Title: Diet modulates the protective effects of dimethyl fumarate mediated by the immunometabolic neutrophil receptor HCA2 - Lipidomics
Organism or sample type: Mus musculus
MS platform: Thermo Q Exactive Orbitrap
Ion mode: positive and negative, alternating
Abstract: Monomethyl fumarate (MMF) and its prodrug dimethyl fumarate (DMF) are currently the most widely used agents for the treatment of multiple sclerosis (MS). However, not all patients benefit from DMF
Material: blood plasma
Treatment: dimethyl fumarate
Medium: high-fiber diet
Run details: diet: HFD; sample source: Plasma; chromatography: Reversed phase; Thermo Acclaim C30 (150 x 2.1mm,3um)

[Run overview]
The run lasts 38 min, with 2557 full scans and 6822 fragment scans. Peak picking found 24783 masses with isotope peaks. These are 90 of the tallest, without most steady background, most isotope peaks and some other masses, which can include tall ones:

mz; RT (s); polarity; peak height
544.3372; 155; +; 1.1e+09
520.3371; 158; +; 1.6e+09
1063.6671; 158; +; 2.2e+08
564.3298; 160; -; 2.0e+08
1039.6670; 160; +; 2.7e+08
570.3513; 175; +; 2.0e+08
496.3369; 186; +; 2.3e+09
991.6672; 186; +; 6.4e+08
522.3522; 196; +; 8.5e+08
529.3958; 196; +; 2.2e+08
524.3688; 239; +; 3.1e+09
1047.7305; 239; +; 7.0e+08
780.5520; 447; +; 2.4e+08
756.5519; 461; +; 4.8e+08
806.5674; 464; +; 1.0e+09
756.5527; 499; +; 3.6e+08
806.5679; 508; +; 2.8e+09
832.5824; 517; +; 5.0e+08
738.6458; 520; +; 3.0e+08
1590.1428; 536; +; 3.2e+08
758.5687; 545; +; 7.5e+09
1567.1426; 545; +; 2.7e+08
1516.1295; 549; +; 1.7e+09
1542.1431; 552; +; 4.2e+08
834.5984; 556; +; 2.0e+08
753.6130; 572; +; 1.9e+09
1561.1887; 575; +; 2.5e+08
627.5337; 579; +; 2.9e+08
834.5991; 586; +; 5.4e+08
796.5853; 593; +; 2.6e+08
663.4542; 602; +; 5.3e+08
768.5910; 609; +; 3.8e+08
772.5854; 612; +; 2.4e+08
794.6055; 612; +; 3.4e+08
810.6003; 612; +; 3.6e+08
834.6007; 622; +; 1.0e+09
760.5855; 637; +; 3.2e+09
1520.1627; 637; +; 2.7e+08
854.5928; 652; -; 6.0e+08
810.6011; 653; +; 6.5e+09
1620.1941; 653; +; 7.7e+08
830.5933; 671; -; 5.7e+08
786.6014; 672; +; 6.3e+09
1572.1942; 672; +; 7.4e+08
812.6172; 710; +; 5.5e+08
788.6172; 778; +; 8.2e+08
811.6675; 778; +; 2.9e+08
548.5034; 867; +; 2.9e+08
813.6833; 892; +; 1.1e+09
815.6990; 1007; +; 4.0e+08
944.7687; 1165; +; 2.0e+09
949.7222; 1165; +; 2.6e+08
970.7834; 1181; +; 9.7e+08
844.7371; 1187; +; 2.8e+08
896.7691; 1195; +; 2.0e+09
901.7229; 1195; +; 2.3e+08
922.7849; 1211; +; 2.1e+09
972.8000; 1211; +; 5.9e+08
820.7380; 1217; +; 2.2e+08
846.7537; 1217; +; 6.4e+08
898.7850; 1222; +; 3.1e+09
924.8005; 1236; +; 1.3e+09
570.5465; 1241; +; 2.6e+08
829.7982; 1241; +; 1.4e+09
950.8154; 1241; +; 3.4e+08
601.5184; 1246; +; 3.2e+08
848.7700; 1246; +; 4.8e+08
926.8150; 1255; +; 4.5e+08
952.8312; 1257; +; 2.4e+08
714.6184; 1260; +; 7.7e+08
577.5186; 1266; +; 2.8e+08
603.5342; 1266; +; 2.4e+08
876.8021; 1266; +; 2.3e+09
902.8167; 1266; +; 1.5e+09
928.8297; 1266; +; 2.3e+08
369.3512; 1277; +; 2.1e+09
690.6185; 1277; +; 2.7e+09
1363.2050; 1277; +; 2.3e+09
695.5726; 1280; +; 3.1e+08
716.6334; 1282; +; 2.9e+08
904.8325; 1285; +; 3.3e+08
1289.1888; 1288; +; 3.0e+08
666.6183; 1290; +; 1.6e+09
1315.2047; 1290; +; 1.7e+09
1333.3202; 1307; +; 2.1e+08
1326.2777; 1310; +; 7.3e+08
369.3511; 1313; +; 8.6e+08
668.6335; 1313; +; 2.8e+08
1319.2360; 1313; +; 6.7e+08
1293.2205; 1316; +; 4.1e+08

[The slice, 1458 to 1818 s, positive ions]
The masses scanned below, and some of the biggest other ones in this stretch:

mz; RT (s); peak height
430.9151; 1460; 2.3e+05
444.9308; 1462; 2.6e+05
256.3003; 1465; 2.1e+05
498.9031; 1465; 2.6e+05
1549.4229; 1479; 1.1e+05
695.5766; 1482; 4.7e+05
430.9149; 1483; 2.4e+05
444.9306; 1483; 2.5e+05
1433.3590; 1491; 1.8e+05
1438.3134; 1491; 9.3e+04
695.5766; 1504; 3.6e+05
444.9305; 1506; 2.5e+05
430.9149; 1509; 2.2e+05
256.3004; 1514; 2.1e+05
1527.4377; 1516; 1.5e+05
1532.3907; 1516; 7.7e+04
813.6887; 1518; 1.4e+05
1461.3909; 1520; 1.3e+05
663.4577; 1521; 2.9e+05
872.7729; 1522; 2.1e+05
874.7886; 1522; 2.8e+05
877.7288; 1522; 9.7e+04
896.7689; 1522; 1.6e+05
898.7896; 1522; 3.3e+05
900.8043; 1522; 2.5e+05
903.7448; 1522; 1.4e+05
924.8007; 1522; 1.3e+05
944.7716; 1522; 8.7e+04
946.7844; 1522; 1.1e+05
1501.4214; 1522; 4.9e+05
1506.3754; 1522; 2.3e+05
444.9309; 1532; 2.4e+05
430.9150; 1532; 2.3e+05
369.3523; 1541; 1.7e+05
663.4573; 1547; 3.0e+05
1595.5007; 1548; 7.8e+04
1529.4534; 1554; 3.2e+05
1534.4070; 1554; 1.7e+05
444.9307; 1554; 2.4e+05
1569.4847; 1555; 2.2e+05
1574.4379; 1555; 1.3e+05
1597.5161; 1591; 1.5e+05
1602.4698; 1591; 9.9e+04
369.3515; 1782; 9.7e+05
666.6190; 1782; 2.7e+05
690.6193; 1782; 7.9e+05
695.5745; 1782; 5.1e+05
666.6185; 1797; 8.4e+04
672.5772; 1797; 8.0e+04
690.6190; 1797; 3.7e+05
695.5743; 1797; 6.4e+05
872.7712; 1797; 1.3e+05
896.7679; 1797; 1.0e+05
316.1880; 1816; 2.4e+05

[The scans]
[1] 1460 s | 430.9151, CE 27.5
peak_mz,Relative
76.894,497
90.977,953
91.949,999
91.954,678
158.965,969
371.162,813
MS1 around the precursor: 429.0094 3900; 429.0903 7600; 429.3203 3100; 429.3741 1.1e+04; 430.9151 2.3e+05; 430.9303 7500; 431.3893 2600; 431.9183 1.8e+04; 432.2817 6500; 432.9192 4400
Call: Likely salt cluster ion.

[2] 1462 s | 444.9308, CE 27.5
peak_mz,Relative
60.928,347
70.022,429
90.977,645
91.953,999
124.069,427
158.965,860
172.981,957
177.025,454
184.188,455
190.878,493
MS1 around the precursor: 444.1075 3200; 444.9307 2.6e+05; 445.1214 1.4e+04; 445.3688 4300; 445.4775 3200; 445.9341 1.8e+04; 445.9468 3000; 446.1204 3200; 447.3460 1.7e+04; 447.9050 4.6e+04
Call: Likely inorganic or metal-containing ion.

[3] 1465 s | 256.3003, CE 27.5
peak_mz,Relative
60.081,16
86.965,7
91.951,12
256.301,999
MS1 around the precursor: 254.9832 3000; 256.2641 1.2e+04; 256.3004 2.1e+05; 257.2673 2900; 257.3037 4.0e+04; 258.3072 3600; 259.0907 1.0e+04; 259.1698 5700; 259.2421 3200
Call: Composition C17H38N+; not identified further.

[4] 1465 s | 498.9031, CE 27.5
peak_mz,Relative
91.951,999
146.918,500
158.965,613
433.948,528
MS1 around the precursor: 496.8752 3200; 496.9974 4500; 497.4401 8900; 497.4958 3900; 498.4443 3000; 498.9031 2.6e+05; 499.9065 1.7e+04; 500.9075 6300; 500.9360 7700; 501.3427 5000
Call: Likely salt cluster ion.

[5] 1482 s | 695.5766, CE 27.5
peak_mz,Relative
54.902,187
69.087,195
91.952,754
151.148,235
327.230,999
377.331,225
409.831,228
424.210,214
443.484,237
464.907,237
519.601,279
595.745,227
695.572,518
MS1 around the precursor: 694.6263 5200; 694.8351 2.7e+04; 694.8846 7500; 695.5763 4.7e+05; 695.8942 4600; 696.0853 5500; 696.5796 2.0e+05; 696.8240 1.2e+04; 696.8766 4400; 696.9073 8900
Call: Composition C47H76NaO2+; not identified further. A better scan would help confirm this. Much of the strong signal is not assigned to this ion.

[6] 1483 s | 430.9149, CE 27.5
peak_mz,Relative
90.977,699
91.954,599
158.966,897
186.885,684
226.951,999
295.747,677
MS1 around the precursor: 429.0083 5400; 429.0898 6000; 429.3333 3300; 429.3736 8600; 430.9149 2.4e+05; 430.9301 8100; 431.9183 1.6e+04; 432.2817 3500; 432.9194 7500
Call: Likely salt cluster ion.

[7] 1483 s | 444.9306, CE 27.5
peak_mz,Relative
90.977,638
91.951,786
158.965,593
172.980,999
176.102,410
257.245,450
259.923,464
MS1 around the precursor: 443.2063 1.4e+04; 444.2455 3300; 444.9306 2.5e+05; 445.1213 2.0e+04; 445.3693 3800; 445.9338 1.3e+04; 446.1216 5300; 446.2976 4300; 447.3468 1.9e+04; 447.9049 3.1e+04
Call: Likely inorganic or metal-containing ion.

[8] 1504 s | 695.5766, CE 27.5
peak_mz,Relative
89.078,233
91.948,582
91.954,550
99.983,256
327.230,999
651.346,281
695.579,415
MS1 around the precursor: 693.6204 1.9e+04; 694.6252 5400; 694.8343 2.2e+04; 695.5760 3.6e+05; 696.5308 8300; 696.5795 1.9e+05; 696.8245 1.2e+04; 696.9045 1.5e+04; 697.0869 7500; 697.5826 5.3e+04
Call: Tentative composition C47H76NaO2+. Another ion of the same compound would help confirm this. Much of the strong signal is not assigned to this ion.

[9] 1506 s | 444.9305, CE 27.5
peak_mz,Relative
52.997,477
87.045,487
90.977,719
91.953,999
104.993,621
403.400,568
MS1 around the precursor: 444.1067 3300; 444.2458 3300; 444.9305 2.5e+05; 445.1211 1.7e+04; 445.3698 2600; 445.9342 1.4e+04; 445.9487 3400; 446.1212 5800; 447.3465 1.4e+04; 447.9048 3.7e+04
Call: Likely inorganic or metal-containing ion. A better scan would help confirm this.

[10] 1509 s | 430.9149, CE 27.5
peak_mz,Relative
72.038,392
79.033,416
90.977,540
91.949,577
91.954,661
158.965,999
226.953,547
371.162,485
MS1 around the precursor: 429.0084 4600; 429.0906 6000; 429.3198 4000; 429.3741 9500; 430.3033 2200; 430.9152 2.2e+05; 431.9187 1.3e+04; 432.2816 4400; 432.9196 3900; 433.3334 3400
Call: Likely salt cluster ion.

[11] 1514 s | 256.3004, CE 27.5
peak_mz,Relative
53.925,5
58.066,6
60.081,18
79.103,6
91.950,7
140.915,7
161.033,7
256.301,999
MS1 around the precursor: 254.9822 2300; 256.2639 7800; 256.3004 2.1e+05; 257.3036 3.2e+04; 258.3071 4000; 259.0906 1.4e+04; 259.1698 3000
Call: Composition C17H38N+; not identified further.

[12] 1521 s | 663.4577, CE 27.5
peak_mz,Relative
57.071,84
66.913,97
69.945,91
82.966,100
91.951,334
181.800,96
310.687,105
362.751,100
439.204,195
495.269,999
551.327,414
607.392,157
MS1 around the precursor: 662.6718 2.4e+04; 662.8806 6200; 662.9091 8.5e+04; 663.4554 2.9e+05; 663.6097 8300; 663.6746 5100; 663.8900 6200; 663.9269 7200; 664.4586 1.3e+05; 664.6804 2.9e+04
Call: [M+H]+ of C42H63O4P; probably Tris(2,4-di-tert-butylphenyl)phosphate, CC(C)(C)c1ccc(OP(=O)(Oc2ccc(C(C)(C)C)cc2C(C)(C)C)Oc2ccc(C(C)(C)C)cc2C(C)(C)C)c(C(C)(C)C)c1 or a near isomer.
Peaks:
  57.071 C4H9+
  439.204 C26H32O4P+
  495.269 C30H40O4P+
  551.327 C34H48O4P+
  607.392 C38H56O4P+ (loss of C4H8)
Ranked candidates for C42H63O4P [M+H]+:
  Tris(2,4-di-tert-butylphenyl)phosphate, CC(C)(C)c1ccc(OP(=O)(Oc2ccc(C(C)(C)C)cc2C(C)(C)C)Oc2ccc(C(C)(C)C)cc2C(C)(C)C)c(C(C)(C)C)c1: 0.37
  tris(3,5-ditert-butylphenyl) phosphate, CC(C)(C)c1cc(OP(=O)(Oc2cc(C(C)(C)C)cc(C(C)(C)C)c2)Oc2cc(C(C)(C)C)cc(C(C)(C)C)c2)cc(C(C)(C)C)c1: 0.04
  none of these: 0.59

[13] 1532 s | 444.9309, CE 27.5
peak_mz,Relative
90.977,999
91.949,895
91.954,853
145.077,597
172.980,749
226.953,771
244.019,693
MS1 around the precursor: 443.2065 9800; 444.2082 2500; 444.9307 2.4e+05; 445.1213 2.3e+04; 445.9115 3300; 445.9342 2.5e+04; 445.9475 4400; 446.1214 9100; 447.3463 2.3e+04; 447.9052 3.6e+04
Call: Likely inorganic or metal-containing ion.

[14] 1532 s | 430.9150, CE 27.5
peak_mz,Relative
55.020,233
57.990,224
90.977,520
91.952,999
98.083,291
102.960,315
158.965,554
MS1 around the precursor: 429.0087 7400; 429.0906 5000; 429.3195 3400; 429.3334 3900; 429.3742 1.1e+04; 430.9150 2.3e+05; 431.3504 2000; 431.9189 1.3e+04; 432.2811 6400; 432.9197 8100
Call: Likely salt cluster ion.

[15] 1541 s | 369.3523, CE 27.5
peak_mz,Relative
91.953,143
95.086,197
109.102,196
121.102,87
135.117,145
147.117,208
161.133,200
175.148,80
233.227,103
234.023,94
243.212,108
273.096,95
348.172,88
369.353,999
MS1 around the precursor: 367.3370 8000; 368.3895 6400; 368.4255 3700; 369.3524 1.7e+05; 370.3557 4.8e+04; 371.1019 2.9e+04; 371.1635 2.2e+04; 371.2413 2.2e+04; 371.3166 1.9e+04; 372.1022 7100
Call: Tentatively Cholesterol, CC(C)CCCC(C)C1CCC2C3CC=C4CC(O)CCC4(C)C3CCC12C or a related isomer (C27H46O, [M+H-H2O]+). Class: Steroids and steroid derivatives.
Peaks:
  95.086 C7H11+
  109.102 C8H13+
  121.102 C9H13+
  135.117 C10H15+
  147.117 C11H15+
  161.133 C12H17+
  175.148 C13H19+
  233.227 C17H29+
  243.212 C18H27+
  369.353 precursor
Ranked candidates:
  Cholesterol, CC(C)CCCC(C)C1CCC2C3CC=C4CC(O)CCC4(C)C3CCC12C as [M+H-H2O]+: 0.24
  5beta-cholestane-3alpha,7alpha-diol, CC(C)CCCC(C)C1CCC2C3C(O)CC4CC(O)CCC4(C)C3CCC12C as [M+H-2H2O]+: 0.06
  5-beta-cholestan-3-beta,6-beta-diol, CC(C)CCCC(C)C1CCC2C3CC(O)C4CC(O)CCC4(C)C3CCC12C as [M+H-2H2O]+: 0.05
  5alpha-Hydroxycholesterol, CC(C)CCCC(C)C1CCC2C3CCC4(O)CC(O)CCC4(C)C3CCC12C as [M+H-2H2O]+: 0.04
  none of these: 0.61

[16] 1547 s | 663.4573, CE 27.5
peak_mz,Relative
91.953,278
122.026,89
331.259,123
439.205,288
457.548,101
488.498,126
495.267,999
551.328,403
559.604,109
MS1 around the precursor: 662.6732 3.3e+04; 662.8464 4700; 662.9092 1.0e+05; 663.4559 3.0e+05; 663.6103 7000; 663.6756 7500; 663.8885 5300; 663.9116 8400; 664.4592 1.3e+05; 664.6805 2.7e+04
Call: Tentatively Tris(2,4-di-tert-butylphenyl)phosphate, CC(C)(C)c1ccc(OP(=O)(Oc2ccc(C(C)(C)C)cc2C(C)(C)C)Oc2ccc(C(C)(C)C)cc2C(C)(C)C)c(C(C)(C)C)c1 (C42H63O4P, [M+H]+). A better scan would help confirm this.
Peaks:
  439.205 C26H32O4P+
  495.267 C30H40O4P+
  551.328 C34H48O4P+
Ranked candidates for C42H63O4P [M+H]+:
  Tris(2,4-di-tert-butylphenyl)phosphate, CC(C)(C)c1ccc(OP(=O)(Oc2ccc(C(C)(C)C)cc2C(C)(C)C)Oc2ccc(C(C)(C)C)cc2C(C)(C)C)c(C(C)(C)C)c1: 0.64
  tris(3,5-ditert-butylphenyl) phosphate, CC(C)(C)c1cc(OP(=O)(Oc2cc(C(C)(C)C)cc(C(C)(C)C)c2)Oc2cc(C(C)(C)C)cc(C(C)(C)C)c2)cc(C(C)(C)C)c1: 0.06
  none of these: 0.30

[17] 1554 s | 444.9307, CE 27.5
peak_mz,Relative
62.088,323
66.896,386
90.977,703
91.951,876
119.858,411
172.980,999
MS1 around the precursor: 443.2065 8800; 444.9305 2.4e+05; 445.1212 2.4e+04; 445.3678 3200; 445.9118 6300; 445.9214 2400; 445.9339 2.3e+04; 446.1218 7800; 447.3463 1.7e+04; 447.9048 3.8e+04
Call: Likely inorganic or metal-containing ion.

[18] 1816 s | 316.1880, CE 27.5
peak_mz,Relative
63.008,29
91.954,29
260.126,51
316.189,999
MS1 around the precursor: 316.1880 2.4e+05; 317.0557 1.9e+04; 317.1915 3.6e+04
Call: Composition C17H27NNaO3+; not identified further.
Peaks:
  63.008 CH3O3+
  260.126 C13H19NNaO3+ (loss of C4H8)
  316.189 precursor

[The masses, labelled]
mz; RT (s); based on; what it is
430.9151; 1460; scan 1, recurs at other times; probably a salt cluster ion (perhaps background, or a peak's tail)
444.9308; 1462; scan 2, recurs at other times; probably an inorganic or metal-containing ion (perhaps background, or a peak's tail)
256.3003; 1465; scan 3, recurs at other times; probably C17H38N+ (perhaps background, or a peak's tail)
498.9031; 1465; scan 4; probably a salt cluster ion
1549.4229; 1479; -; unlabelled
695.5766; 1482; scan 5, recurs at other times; probably C47H76NaO2+ (the spectrum may be mixed) (perhaps background, or a peak's tail)
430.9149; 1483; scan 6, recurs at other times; probably a salt cluster ion (perhaps background, or a peak's tail)
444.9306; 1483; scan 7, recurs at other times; probably an inorganic or metal-containing ion (perhaps background, or a peak's tail)
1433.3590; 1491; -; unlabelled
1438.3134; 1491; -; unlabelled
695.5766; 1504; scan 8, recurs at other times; tentatively C47H76NaO2+ (the spectrum may be mixed) (perhaps background, or a peak's tail)
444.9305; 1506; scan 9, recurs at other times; probably an inorganic or metal-containing ion (perhaps background, or a peak's tail)
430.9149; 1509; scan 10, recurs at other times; probably a salt cluster ion (perhaps background, or a peak's tail)
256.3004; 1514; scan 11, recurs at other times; probably C17H38N+ (perhaps background, or a peak's tail)
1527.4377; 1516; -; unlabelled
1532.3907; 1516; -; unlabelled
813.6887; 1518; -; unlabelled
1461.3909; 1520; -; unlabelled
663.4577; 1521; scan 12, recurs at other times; likely Tris(2,4-di-tert-butylphenyl)phosphate or an isomer, C42H63O4P [M+H]+, usually a lab contaminant (perhaps background, or a peak's tail)
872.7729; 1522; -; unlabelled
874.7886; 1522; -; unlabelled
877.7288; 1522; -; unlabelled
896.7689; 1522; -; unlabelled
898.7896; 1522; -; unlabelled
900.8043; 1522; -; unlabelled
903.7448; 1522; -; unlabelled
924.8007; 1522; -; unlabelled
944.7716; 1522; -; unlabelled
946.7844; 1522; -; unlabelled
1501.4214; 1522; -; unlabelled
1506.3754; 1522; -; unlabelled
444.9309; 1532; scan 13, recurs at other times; probably an inorganic or metal-containing ion (perhaps background, or a peak's tail)
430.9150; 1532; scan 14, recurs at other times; probably a salt cluster ion (perhaps background, or a peak's tail)
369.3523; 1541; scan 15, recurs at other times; tentatively Cholesterol or an isomer, C27H46O [M+H-H2O]+ (perhaps background, or a peak's tail)
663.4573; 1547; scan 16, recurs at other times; tentatively Tris(2,4-di-tert-butylphenyl)phosphate, C42H63O4P [M+H]+, usually a lab contaminant (perhaps background, or a peak's tail)
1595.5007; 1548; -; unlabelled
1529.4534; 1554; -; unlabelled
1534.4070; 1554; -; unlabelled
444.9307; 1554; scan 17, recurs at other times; probably an inorganic or metal-containing ion (perhaps background, or a peak's tail)
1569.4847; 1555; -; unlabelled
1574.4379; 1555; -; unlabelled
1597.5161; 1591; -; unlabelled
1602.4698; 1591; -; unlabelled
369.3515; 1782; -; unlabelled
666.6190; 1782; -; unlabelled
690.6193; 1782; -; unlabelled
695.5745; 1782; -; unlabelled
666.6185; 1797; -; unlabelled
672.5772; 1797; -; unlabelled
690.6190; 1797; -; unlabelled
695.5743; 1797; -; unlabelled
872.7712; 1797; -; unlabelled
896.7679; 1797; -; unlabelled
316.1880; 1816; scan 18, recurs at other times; C17H27NNaO3+ (perhaps background, or a peak's tail)